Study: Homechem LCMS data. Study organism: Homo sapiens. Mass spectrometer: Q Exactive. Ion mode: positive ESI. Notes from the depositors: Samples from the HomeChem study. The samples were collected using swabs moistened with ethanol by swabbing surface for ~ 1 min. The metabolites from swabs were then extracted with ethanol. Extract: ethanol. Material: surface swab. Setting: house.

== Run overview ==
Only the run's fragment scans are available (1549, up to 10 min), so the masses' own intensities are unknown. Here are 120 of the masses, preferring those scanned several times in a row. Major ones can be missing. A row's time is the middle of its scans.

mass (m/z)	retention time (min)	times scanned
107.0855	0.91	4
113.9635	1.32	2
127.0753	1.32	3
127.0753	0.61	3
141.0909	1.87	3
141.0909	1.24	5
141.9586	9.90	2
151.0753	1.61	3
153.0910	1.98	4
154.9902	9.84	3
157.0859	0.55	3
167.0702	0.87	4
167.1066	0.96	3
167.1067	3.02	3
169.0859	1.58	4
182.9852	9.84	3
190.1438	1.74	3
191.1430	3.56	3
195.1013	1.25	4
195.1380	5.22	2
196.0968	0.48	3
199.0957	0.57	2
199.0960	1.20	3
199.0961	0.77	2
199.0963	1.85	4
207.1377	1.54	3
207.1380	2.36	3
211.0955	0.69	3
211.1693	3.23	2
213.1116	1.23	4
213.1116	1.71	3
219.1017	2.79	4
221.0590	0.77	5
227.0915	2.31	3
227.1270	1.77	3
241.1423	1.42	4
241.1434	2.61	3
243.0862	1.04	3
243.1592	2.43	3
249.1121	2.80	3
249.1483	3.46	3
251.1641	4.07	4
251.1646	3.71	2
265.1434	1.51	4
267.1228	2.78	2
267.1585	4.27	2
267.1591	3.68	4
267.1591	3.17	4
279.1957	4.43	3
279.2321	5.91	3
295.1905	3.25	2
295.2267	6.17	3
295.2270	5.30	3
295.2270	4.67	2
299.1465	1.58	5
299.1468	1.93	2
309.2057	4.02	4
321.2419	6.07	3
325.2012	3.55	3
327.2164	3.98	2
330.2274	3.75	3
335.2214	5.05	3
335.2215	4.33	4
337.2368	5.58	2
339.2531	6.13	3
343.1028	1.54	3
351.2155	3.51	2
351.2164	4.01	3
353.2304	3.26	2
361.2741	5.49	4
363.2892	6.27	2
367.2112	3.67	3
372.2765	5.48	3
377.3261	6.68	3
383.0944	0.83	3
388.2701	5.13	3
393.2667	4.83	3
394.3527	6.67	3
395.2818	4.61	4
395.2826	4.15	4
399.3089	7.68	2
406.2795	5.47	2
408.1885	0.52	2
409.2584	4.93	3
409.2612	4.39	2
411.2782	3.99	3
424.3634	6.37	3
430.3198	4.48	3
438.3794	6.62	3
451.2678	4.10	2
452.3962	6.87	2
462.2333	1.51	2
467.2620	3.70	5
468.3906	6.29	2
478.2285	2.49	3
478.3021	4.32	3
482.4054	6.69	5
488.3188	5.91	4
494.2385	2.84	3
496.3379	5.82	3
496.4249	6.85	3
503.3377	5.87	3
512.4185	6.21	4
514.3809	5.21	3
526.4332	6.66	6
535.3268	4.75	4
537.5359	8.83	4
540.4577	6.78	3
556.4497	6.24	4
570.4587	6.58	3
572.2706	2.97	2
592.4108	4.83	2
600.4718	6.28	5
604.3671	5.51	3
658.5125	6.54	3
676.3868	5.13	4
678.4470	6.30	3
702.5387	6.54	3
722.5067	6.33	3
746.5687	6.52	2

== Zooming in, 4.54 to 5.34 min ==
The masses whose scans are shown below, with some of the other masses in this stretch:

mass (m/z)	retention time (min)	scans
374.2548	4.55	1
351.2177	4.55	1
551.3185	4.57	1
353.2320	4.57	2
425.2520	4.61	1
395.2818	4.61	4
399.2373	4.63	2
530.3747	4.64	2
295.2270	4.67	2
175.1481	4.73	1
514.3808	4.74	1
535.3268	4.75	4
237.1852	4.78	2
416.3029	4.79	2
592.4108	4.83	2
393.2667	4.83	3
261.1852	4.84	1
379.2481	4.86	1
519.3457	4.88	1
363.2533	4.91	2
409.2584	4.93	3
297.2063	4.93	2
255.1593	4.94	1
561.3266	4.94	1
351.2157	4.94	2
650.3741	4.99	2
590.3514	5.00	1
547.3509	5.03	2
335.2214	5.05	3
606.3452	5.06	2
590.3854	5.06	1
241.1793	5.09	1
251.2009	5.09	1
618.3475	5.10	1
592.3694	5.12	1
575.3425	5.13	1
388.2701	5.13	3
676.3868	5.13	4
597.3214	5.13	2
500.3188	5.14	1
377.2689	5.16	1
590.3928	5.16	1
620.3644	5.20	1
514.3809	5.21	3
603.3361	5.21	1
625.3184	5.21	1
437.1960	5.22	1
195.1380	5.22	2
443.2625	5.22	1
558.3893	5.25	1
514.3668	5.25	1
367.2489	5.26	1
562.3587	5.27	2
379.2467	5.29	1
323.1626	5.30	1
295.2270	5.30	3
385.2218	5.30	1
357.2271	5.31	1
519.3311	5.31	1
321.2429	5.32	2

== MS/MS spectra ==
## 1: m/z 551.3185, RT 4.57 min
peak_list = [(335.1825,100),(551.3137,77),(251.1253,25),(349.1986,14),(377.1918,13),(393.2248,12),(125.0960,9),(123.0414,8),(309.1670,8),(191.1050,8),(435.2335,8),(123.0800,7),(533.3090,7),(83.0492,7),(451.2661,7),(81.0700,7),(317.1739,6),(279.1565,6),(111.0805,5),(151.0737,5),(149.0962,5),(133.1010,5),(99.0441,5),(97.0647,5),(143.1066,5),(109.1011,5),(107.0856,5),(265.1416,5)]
By mass alone: 149.0962 C10H13O+, 111.0805 C7H11O+, 99.0441 C5H7O2+, 83.0492 C5H7O+, 81.0700 C6H9+. No formula scored well. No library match.

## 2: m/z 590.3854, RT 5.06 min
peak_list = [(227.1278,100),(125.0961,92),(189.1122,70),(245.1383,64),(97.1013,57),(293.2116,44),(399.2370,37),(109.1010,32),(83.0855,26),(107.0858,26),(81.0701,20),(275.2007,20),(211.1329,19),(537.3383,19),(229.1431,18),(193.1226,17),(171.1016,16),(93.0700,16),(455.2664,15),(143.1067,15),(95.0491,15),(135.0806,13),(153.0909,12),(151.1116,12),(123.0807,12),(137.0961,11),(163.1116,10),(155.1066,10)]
By mass alone: 171.1016 C9H15O3+, 163.1116 C11H15O+, 155.1066 C9H15O2+, 151.1116 C10H15O+, 143.1067 C8H15O2+, 137.0961 C9H13O+, 109.1010 C8H13+, 107.0858 C8H11+, 97.1013 C7H13+, 95.0491 C6H7O+, 93.0700 C7H9+, 83.0855 C6H11+, 81.0701 C6H9+. Ranked ion formulas (unconfirmed): C37H52NO5+ 0.22. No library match.

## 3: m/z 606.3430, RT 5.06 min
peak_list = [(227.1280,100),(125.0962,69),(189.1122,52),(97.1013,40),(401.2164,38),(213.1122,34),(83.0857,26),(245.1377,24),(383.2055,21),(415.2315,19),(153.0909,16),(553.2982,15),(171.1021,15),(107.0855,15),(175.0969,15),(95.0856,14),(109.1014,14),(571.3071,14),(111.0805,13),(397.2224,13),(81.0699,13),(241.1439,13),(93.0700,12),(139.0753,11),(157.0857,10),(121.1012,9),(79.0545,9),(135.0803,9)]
Neutral losses: H2O + NH3 to 571.3071. By mass alone: 171.1021 C9H15O3+, 157.0857 C8H13O3+, 111.0805 C7H11O+, 109.1014 C8H13+, 107.0855 C8H11+, 97.1013 C7H13+, 95.0856 C7H11+, 93.0700 C7H9+, 83.0857 C6H11+, 81.0699 C6H9+, 79.0545 C6H7+. No formula scored well. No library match.

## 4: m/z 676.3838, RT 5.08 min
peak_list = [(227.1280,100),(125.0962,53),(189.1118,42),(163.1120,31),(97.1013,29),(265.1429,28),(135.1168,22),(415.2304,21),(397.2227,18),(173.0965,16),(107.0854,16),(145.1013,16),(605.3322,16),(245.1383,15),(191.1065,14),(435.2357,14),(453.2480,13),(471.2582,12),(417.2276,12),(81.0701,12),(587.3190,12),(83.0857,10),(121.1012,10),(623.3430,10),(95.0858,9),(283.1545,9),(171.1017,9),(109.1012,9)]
By mass alone: 171.1017 C9H15O3+, 163.1120 C11H15O+, 145.1013 C11H13+, 135.1168 C10H15+, 109.1012 C8H13+, 107.0854 C8H11+, 97.1013 C7H13+, 95.0858 C7H11+, 83.0857 C6H11+, 81.0701 C6H9+. Ranked ion formulas (unconfirmed): C32H58N3O10S+ 0.11. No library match.

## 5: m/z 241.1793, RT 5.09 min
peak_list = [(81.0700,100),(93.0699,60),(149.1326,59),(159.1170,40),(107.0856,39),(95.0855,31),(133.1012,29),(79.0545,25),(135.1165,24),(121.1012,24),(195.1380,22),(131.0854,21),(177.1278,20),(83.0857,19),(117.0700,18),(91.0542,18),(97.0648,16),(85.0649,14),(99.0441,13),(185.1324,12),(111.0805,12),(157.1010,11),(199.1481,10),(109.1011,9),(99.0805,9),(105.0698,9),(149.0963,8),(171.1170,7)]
A weak lead: FA 12:2;O ethyl ester, C14H24O3, [M+H]+. Estimated probability 0.58.
Peak formulas, by exact mass:
- 79.0545 C6H7+
- 81.0700 C6H9+
- 83.0857 C6H11+
- 85.0649 C5H9O+
- 91.0542 C7H7+
- 93.0699 C7H9+
- 95.0855 C7H11+
- 97.0648 C6H9O+
- 99.0441 C5H7O2+
- 99.0805 C6H11O+
- 105.0698 C8H9+
- 107.0856 C8H11+
- 109.1011 C8H13+
- 111.0805 C7H11O+
- 117.0700 C9H9+
- 131.0854 C10H11+
- 135.1165 C10H15+
- 149.1326 C11H17+ (C3H8O3 lost)
- 157.1010 C12H13+
- 159.1170 C12H15+
- 171.1170 C13H15+
- 177.1278 C12H17O+
- 195.1380 C12H19O2+ (C2H6O lost)

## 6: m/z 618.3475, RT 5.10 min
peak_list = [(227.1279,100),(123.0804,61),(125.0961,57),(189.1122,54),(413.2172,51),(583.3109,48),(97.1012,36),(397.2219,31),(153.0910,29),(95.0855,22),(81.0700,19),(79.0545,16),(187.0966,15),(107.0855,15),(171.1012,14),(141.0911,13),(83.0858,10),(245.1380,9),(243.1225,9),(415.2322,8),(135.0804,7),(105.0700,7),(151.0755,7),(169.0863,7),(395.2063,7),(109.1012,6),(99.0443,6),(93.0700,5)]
Ion formula probably C30H52NO12+. This ion alone may not settle the call. Estimated probability 0.54.
Peak formulas, by exact mass:
- 79.0545 C6H7+
- 81.0700 C6H9+
- 83.0858 C6H11+
- 93.0700 C7H9+
- 95.0855 C7H11+
- 97.1012 C7H13+
- 99.0443 C5H7O2+
- 105.0700 C8H9+
- 107.0855 C8H11+
- 109.1012 C8H13+
- 141.0911 C8H13O2+
- 151.0755 C9H11O2+
- 153.0910 C9H13O2+
- 169.0863 C9H13O3+
- 171.1012 C9H15O3+
- 187.0966 C9H15O4+
- 189.1122 C9H17O4+
- 227.1279 C12H19O4+
- 243.1225 C12H19O5+
- 245.1380 C12H21O5+
- 395.2063 C21H31O7+
- 397.2219 C21H33O7+
- 413.2172 C21H33O8+
- 415.2322 C21H35O8+
- 583.3109 C30H47O11+ (H2O + NH3 lost)

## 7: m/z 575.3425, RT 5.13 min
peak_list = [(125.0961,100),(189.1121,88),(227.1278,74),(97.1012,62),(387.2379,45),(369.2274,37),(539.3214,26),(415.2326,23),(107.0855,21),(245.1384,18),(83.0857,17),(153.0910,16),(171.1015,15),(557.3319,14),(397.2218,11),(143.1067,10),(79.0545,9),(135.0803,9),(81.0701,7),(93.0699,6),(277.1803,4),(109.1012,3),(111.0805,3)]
Ion formula probably C29H51O11+.
Peak formulas, by exact mass:
- 79.0545 C6H7+
- 81.0701 C6H9+
- 83.0857 C6H11+
- 93.0699 C7H9+
- 97.1012 C7H13+
- 107.0855 C8H11+
- 143.1067 C8H15O2+
- 153.0910 C9H13O2+
- 171.1015 C9H15O3+
- 189.1121 C9H17O4+
- 227.1278 C12H19O4+
- 245.1384 C12H21O5+
- 369.2274 C20H33O6+
- 387.2379 C20H35O7+
- 397.2218 C21H33O7+
- 415.2326 C21H35O8+
- 539.3214 C29H47O9+ (2 H2O lost)
- 557.3319 C29H49O10+ (H2O lost)

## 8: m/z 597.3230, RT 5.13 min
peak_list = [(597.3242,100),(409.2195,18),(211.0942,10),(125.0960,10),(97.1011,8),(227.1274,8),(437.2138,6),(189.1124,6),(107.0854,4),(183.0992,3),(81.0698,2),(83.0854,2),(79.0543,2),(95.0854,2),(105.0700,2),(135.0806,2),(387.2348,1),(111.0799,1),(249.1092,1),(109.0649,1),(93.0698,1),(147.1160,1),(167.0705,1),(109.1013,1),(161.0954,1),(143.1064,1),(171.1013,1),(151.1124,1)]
Ion formula probably C29H50NaO11+.
Peak formulas, by exact mass:
- 79.0543 C6H7+
- 81.0698 C6H9+
- 83.0854 C6H11+
- 93.0698 C7H9+
- 95.0854 C7H11+
- 97.1011 C7H13+
- 105.0700 C8H9+
- 107.0854 C8H11+
- 109.0649 C7H9O+
- 109.1013 C8H13+
- 111.0799 C7H11O+
- 143.1064 C8H15O2+
- 147.1160 C11H15+
- 151.1124 C10H15O+
- 161.0954 C11H13O+
- 167.0705 C9H11O3+
- 171.1013 C9H15O3+
- 183.0992 C8H16NaO3+
- 189.1124 C9H17O4+
- 211.0942 C9H16NaO4+
- 227.1274 C12H19O4+
- 249.1092 C12H18NaO4+
- 387.2348 C18H36NaO7+
- 409.2195 C20H34NaO7+
- 437.2138 C21H34NaO8+
- 597.3242 precursor

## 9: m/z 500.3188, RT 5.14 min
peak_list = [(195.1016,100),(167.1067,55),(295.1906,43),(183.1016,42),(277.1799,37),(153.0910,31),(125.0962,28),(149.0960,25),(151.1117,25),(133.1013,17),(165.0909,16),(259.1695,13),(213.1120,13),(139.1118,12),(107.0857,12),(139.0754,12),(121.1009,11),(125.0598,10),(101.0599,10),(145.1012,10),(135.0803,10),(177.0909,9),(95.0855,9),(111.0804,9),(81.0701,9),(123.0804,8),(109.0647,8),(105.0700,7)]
By mass alone: 153.0910 C9H13O2+, 151.1117 C10H15O+, 149.0960 C10H13O+, 145.1012 C11H13+, 139.1118 C9H15O+, 139.0754 C8H11O2+, 125.0598 C7H9O2+, 111.0804 C7H11O+, 109.0647 C7H9O+, 107.0857 C8H11+, 105.0700 C8H9+, 101.0599 C5H9O2+, 95.0855 C7H11+, 81.0701 C6H9+. No formula scored well. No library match.

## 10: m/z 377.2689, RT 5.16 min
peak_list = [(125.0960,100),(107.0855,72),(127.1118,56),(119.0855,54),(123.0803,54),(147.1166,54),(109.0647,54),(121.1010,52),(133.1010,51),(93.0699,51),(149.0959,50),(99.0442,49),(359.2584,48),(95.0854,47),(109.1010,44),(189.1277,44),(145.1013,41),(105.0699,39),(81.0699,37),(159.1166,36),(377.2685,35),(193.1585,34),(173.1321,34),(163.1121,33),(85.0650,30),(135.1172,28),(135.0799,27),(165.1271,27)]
Ion formula probably C23H37O4+. This scan alone may not settle the call. Estimated probability 0.78.
Peak formulas, by exact mass:
- 81.0699 C6H9+
- 85.0650 C5H9O+
- 93.0699 C7H9+
- 95.0854 C7H11+
- 99.0442 C5H7O2+
- 105.0699 C8H9+
- 107.0855 C8H11+
- 109.0647 C7H9O+
- 109.1010 C8H13+
- 119.0855 C9H11+
- 127.1118 C8H15O+
- 135.1172 C10H15+
- 145.1013 C11H13+
- 147.1166 C11H15+
- 149.0959 C10H13O+
- 159.1166 C12H15+
- 163.1121 C11H15O+
- 165.1271 C11H17O+
- 173.1321 C13H17+
- 189.1277 C13H17O+
- 193.1585 C13H21O+
- 359.2584 C23H35O3+ (H2O lost)
- 377.2685 precursor

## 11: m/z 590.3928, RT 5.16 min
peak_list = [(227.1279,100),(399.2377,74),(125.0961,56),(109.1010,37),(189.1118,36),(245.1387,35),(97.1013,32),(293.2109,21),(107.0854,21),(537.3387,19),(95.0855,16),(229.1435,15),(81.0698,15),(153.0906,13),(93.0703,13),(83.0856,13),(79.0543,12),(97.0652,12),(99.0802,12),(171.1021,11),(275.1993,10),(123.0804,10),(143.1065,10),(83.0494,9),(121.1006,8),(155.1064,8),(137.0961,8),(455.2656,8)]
By mass alone: 171.1021 C9H15O3+, 155.1064 C9H15O2+, 143.1065 C8H15O2+, 137.0961 C9H13O+, 109.1010 C8H13+, 107.0854 C8H11+, 99.0802 C6H11O+, 97.1013 C7H13+, 97.0652 C6H9O+, 95.0855 C7H11+, 93.0703 C7H9+, 83.0856 C6H11+, 83.0494 C5H7O+, 81.0698 C6H9+, 79.0543 C6H7+. No formula scored well. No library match.

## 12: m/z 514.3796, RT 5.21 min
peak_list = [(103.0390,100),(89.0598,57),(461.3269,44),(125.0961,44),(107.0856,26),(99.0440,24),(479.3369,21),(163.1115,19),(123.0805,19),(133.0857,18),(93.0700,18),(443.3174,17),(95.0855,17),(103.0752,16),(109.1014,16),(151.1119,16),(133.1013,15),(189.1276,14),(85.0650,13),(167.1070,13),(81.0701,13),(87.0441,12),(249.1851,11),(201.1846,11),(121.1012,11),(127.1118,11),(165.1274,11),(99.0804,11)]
By mass alone: 167.1070 C10H15O2+, 165.1274 C11H17O+, 163.1115 C11H15O+, 151.1119 C10H15O+, 127.1118 C8H15O+, 109.1014 C8H13+, 107.0856 C8H11+, 103.0752 C5H11O2+, 103.0390 C4H7O3+, 99.0804 C6H11O+, 99.0440 C5H7O2+, 95.0855 C7H11+, 93.0700 C7H9+, 89.0598 C4H9O2+, 87.0441 C4H7O2+, 85.0650 C5H9O+, 81.0701 C6H9+. No formula scored well. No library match.

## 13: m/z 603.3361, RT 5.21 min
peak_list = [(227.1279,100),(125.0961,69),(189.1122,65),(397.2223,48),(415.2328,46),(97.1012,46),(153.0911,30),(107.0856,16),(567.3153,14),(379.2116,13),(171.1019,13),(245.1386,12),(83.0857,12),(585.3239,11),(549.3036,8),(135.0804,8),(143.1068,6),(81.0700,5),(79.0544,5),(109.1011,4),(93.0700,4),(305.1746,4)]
Ion formula probably C30H51O12+.
Peak formulas, by exact mass:
- 79.0544 C6H7+
- 81.0700 C6H9+
- 83.0857 C6H11+
- 93.0700 C7H9+
- 97.1012 C7H13+
- 107.0856 C8H11+
- 109.1011 C8H13+
- 143.1068 C8H15O2+
- 153.0911 C9H13O2+
- 171.1019 C9H15O3+
- 189.1122 C9H17O4+
- 227.1279 C12H19O4+
- 245.1386 C12H21O5+
- 379.2116 C21H31O6+
- 397.2223 C21H33O7+
- 415.2328 C21H35O8+
- 567.3153 C30H47O10+ (2 H2O lost)

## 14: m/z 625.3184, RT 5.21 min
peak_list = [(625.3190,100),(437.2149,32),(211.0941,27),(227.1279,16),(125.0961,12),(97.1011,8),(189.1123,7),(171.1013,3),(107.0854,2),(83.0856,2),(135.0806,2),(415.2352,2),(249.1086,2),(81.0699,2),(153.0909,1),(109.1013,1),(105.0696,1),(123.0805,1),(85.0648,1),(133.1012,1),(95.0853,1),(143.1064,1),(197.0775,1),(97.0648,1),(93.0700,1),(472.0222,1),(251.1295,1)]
Ion formula probably C30H50NaO12+.
Peak formulas, by exact mass:
- 81.0699 C6H9+
- 83.0856 C6H11+
- 97.1011 C7H13+
- 105.0696 C8H9+
- 107.0854 C8H11+
- 109.1013 C8H13+
- 153.0909 C9H13O2+
- 171.1013 C9H15O3+
- 189.1123 C9H17O4+
- 211.0941 C9H16NaO4+
- 227.1279 C12H19O4+
- 437.2149 C21H34NaO8+
- 625.3190 precursor

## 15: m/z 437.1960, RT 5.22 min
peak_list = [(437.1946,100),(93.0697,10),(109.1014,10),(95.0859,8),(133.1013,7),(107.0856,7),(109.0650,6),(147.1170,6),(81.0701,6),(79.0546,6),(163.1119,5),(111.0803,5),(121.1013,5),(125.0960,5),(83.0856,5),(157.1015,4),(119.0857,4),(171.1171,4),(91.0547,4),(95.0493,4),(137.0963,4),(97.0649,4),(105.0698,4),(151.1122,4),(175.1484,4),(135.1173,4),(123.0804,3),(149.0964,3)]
Ion formula probably C26H29O6+. Estimated probability 0.57.
Peak formulas, by exact mass:
- 79.0546 C6H7+
- 81.0701 C6H9+
- 83.0856 C6H11+
- 91.0547 C7H7+
- 93.0697 C7H9+
- 95.0493 C6H7O+
- 95.0859 C7H11+
- 97.0649 C6H9O+
- 105.0698 C8H9+
- 107.0856 C8H11+
- 109.0650 C7H9O+
- 109.1014 C8H13+
- 111.0803 C7H11O+
- 119.0857 C9H11+
- 135.1173 C10H15+
- 137.0963 C9H13O+
- 147.1170 C11H15+
- 149.0964 C10H13O+
- 151.1122 C10H15O+
- 157.1015 C12H13+
- 163.1119 C11H15O+
- 171.1171 C13H15+
- 175.1484 C13H19+
- 437.1946 precursor

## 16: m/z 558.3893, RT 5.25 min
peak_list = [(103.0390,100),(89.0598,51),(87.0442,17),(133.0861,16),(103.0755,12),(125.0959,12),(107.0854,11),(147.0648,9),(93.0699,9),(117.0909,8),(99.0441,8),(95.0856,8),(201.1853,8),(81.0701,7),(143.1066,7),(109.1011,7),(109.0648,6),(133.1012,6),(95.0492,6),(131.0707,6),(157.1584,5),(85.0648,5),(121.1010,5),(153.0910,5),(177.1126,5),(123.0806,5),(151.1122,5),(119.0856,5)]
By mass alone: 157.1584 C10H21O+, 143.1066 C8H15O2+, 131.0707 C6H11O3+, 117.0909 C6H13O2+, 109.1011 C8H13+, 109.0648 C7H9O+, 107.0854 C8H11+, 103.0755 C5H11O2+, 103.0390 C4H7O3+, 99.0441 C5H7O2+, 95.0856 C7H11+, 95.0492 C6H7O+, 93.0699 C7H9+, 89.0598 C4H9O2+, 87.0442 C4H7O2+, 85.0648 C5H9O+, 81.0701 C6H9+. Ranked ion formulas (unconfirmed): C28H58NNaO6P+ 0.16. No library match.

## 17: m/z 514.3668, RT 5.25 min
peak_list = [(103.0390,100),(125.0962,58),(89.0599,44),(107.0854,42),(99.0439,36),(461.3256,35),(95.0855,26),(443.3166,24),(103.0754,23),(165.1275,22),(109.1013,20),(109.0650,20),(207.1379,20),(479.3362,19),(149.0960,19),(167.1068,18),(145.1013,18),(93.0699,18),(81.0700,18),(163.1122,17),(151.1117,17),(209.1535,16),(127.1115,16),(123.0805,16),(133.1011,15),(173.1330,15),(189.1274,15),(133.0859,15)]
By mass alone: 173.1330 C13H17+, 167.1068 C10H15O2+, 165.1275 C11H17O+, 163.1122 C11H15O+, 151.1117 C10H15O+, 149.0960 C10H13O+, 145.1013 C11H13+, 127.1115 C8H15O+, 109.1013 C8H13+, 109.0650 C7H9O+, 107.0854 C8H11+, 103.0754 C5H11O2+, 103.0390 C4H7O3+, 99.0439 C5H7O2+, 95.0855 C7H11+, 93.0699 C7H9+, 89.0599 C4H9O2+, 81.0700 C6H9+. No formula scored well. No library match.

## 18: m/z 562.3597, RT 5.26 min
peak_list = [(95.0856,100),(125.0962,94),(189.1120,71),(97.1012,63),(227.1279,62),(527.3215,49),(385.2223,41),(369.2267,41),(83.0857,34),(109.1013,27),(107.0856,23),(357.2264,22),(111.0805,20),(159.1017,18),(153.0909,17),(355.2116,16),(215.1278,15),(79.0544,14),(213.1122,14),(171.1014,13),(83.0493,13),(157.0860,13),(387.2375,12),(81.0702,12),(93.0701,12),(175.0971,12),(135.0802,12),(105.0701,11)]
Ion formula probably C28H52NO10+.
Peak formulas, by exact mass:
- 79.0544 C6H7+
- 81.0702 C6H9+
- 83.0493 C5H7O+
- 83.0857 C6H11+
- 93.0701 C7H9+
- 95.0856 C7H11+
- 97.1012 C7H13+
- 105.0701 C8H9+
- 107.0856 C8H11+
- 109.1013 C8H13+
- 111.0805 C7H11O+
- 153.0909 C9H13O2+
- 157.0860 C8H13O3+
- 159.1017 C8H15O3+
- 171.1014 C9H15O3+
- 175.0971 C8H15O4+
- 189.1120 C9H17O4+
- 213.1122 C11H17O4+
- 215.1278 C11H19O4+
- 227.1279 C12H19O4+
- 355.2116 C19H31O6+
- 357.2264 C19H33O6+
- 369.2267 C20H33O6+
- 385.2223 C20H33O7+
- 387.2375 C20H35O7+
- 527.3215 C28H47O9+ (H2O + NH3 lost)

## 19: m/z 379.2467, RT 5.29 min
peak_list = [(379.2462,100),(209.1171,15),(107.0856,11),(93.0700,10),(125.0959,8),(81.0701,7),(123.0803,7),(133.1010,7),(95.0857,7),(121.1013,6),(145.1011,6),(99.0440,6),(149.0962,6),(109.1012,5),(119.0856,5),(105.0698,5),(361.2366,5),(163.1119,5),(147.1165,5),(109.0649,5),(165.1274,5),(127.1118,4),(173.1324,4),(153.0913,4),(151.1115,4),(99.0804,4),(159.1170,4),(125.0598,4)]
Ion C22H35O5+, likely [M+H]+ of C22H34O5; structure open. Estimated probability 0.82.
Peak formulas, by exact mass:
- 81.0701 C6H9+
- 93.0700 C7H9+
- 95.0857 C7H11+
- 99.0440 C5H7O2+
- 99.0804 C6H11O+
- 105.0698 C8H9+
- 107.0856 C8H11+
- 109.0649 C7H9O+
- 109.1012 C8H13+
- 119.0856 C9H11+
- 125.0598 C7H9O2+
- 127.1118 C8H15O+
- 145.1011 C11H13+
- 147.1165 C11H15+
- 149.0962 C10H13O+
- 151.1115 C10H15O+
- 153.0913 C9H13O2+
- 159.1170 C12H15+
- 163.1119 C11H15O+
- 165.1274 C11H17O+
- 173.1324 C13H17+
- 209.1171 C12H17O3+
- 361.2366 C22H33O4+ (H2O lost)
- 379.2462 precursor

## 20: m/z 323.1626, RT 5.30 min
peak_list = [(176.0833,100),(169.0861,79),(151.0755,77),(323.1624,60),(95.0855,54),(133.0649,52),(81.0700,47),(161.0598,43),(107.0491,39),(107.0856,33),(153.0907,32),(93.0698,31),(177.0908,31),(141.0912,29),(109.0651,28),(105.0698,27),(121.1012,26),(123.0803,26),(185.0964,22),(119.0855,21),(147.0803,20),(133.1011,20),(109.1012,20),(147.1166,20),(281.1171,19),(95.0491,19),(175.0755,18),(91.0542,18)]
By mass alone: 169.0861 C9H13O3+, 151.0755 C9H11O2+, 147.1166 C11H15+, 141.0912 C8H13O2+, 119.0855 C9H11+, 109.1012 C8H13+, 109.0651 C7H9O+, 107.0856 C8H11+, 107.0491 C7H7O+, 105.0698 C8H9+, 95.0855 C7H11+, 95.0491 C6H7O+, 93.0698 C7H9+, 91.0542 C7H7+, 81.0700 C6H9+. Ranked ion formulas (unconfirmed): C14H28O6P+ 0.08. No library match.

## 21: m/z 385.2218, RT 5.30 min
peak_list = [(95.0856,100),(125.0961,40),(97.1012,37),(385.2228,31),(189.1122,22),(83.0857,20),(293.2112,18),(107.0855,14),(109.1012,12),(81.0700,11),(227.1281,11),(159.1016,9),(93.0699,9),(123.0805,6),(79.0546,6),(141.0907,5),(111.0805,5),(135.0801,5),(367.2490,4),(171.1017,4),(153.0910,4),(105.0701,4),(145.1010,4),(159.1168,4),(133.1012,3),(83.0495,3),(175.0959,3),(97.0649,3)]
Level 4: C20H33O7+.
Peak formulas, by exact mass:
- 79.0546 C6H7+
- 81.0700 C6H9+
- 83.0857 C6H11+
- 93.0699 C7H9+
- 95.0856 C7H11+
- 97.1012 C7H13+
- 107.0855 C8H11+
- 109.1012 C8H13+
- 111.0805 C7H11O+
- 141.0907 C8H13O2+
- 159.1016 C8H15O3+
- 189.1122 C9H17O4+
- 227.1281 C12H19O4+
- 293.2112 C18H29O3+ (C2H4O4 lost)
- 385.2228 precursor

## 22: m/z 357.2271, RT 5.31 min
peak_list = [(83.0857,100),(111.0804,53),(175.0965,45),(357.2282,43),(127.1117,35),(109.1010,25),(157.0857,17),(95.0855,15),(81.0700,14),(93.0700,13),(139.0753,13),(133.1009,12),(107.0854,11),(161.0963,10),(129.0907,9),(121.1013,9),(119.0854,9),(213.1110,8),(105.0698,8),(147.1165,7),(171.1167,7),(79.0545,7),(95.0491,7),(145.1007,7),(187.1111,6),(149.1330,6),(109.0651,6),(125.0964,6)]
Ion formula probably C19H33O6+. This scan alone may not settle the call. Estimated probability 0.85.
Peak formulas, by exact mass:
- 79.0545 C6H7+
- 81.0700 C6H9+
- 83.0857 C6H11+
- 93.0700 C7H9+
- 95.0491 C6H7O+
- 95.0855 C7H11+
- 105.0698 C8H9+
- 107.0854 C8H11+
- 109.0651 C7H9O+
- 109.1010 C8H13+
- 111.0804 C7H11O+
- 119.0854 C9H11+
- 127.1117 C8H15O+
- 129.0907 C7H13O2+
- 139.0753 C8H11O2+
- 145.1007 C11H13+
- 147.1165 C11H15+
- 149.1330 C11H17+
- 157.0857 C8H13O3+
- 161.0963 C11H13O+
- 171.1167 C13H15+
- 175.0965 C8H15O4+
- 187.1111 C13H15O+
- 357.2282 precursor

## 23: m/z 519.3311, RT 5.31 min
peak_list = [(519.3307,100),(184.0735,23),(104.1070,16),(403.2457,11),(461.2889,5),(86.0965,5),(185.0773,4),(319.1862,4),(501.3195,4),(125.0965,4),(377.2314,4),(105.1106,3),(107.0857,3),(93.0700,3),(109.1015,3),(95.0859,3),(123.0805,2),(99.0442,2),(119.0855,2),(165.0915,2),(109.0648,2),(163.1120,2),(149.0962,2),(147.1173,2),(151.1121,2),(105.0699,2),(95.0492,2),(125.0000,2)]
Neutral losses: H2O to 501.3195. By mass alone: 165.0915 C10H13O2+, 163.1120 C11H15O+, 151.1121 C10H15O+, 149.0962 C10H13O+, 147.1173 C11H15+, 119.0855 C9H11+, 109.1015 C8H13+, 109.0648 C7H9O+, 107.0857 C8H11+, 105.0699 C8H9+, 104.1070 C5H14NO+, 99.0442 C5H7O2+, 95.0859 C7H11+, 95.0492 C6H7O+, 93.0700 C7H9+, 86.0965 C5H12N+. No formula scored well. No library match.

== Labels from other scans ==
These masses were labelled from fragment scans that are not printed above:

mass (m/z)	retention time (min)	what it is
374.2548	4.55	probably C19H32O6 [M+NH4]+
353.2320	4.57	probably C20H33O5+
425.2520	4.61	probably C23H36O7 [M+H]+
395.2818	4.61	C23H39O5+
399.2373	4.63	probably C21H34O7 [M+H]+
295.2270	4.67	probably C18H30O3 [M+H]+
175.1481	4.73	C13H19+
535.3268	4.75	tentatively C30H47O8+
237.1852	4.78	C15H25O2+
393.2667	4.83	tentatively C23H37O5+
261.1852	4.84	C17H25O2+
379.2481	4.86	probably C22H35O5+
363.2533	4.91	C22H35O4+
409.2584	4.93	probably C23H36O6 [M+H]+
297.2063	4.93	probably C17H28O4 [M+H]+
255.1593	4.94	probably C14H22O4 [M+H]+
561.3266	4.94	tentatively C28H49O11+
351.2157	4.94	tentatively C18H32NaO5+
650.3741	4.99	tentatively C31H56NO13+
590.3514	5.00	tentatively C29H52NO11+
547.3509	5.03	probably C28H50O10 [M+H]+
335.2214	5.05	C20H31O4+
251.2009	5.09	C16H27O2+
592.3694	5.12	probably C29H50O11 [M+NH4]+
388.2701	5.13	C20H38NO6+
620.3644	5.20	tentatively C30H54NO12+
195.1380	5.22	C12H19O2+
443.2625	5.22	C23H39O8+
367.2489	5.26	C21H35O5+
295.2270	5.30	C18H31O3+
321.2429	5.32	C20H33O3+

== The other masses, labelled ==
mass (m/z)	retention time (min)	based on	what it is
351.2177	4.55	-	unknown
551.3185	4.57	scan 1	unknown
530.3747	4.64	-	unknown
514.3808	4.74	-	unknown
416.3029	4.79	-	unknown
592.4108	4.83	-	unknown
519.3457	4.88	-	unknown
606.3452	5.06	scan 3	unknown
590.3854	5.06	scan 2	unknown
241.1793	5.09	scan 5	tentatively FA 12:2;O ethyl ester, C14H24O3 [M+H]+
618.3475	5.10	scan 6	tentatively C30H52NO12+
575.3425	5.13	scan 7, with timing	probably [M+H]+ of the molecule that gives 592.3694 (C29H50O11)
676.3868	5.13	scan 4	unknown
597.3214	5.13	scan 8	tentatively C29H50NaO11+
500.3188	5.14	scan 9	unknown
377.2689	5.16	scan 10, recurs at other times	tentatively C23H37O4+ (perhaps background, or a peak's tail)
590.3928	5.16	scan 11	unknown
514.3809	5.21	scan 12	unknown
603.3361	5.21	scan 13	tentatively C30H51O12+
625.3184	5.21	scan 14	tentatively C30H50NaO12+
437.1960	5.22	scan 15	tentatively C26H29O6+
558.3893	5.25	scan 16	unknown
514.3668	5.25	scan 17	unknown
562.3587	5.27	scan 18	tentatively C28H52NO10+
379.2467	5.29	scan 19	probably C22H34O5 [M+H]+
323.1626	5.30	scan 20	unknown
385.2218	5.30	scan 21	C20H33O7+
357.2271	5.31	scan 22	tentatively C19H33O6+
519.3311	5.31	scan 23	unknown

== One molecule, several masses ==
- At 5.12 min, 2 masses probably come from one molecule, C29H50O11: 592.3694 [M+NH4]+ and 575.3425 [M+H]+.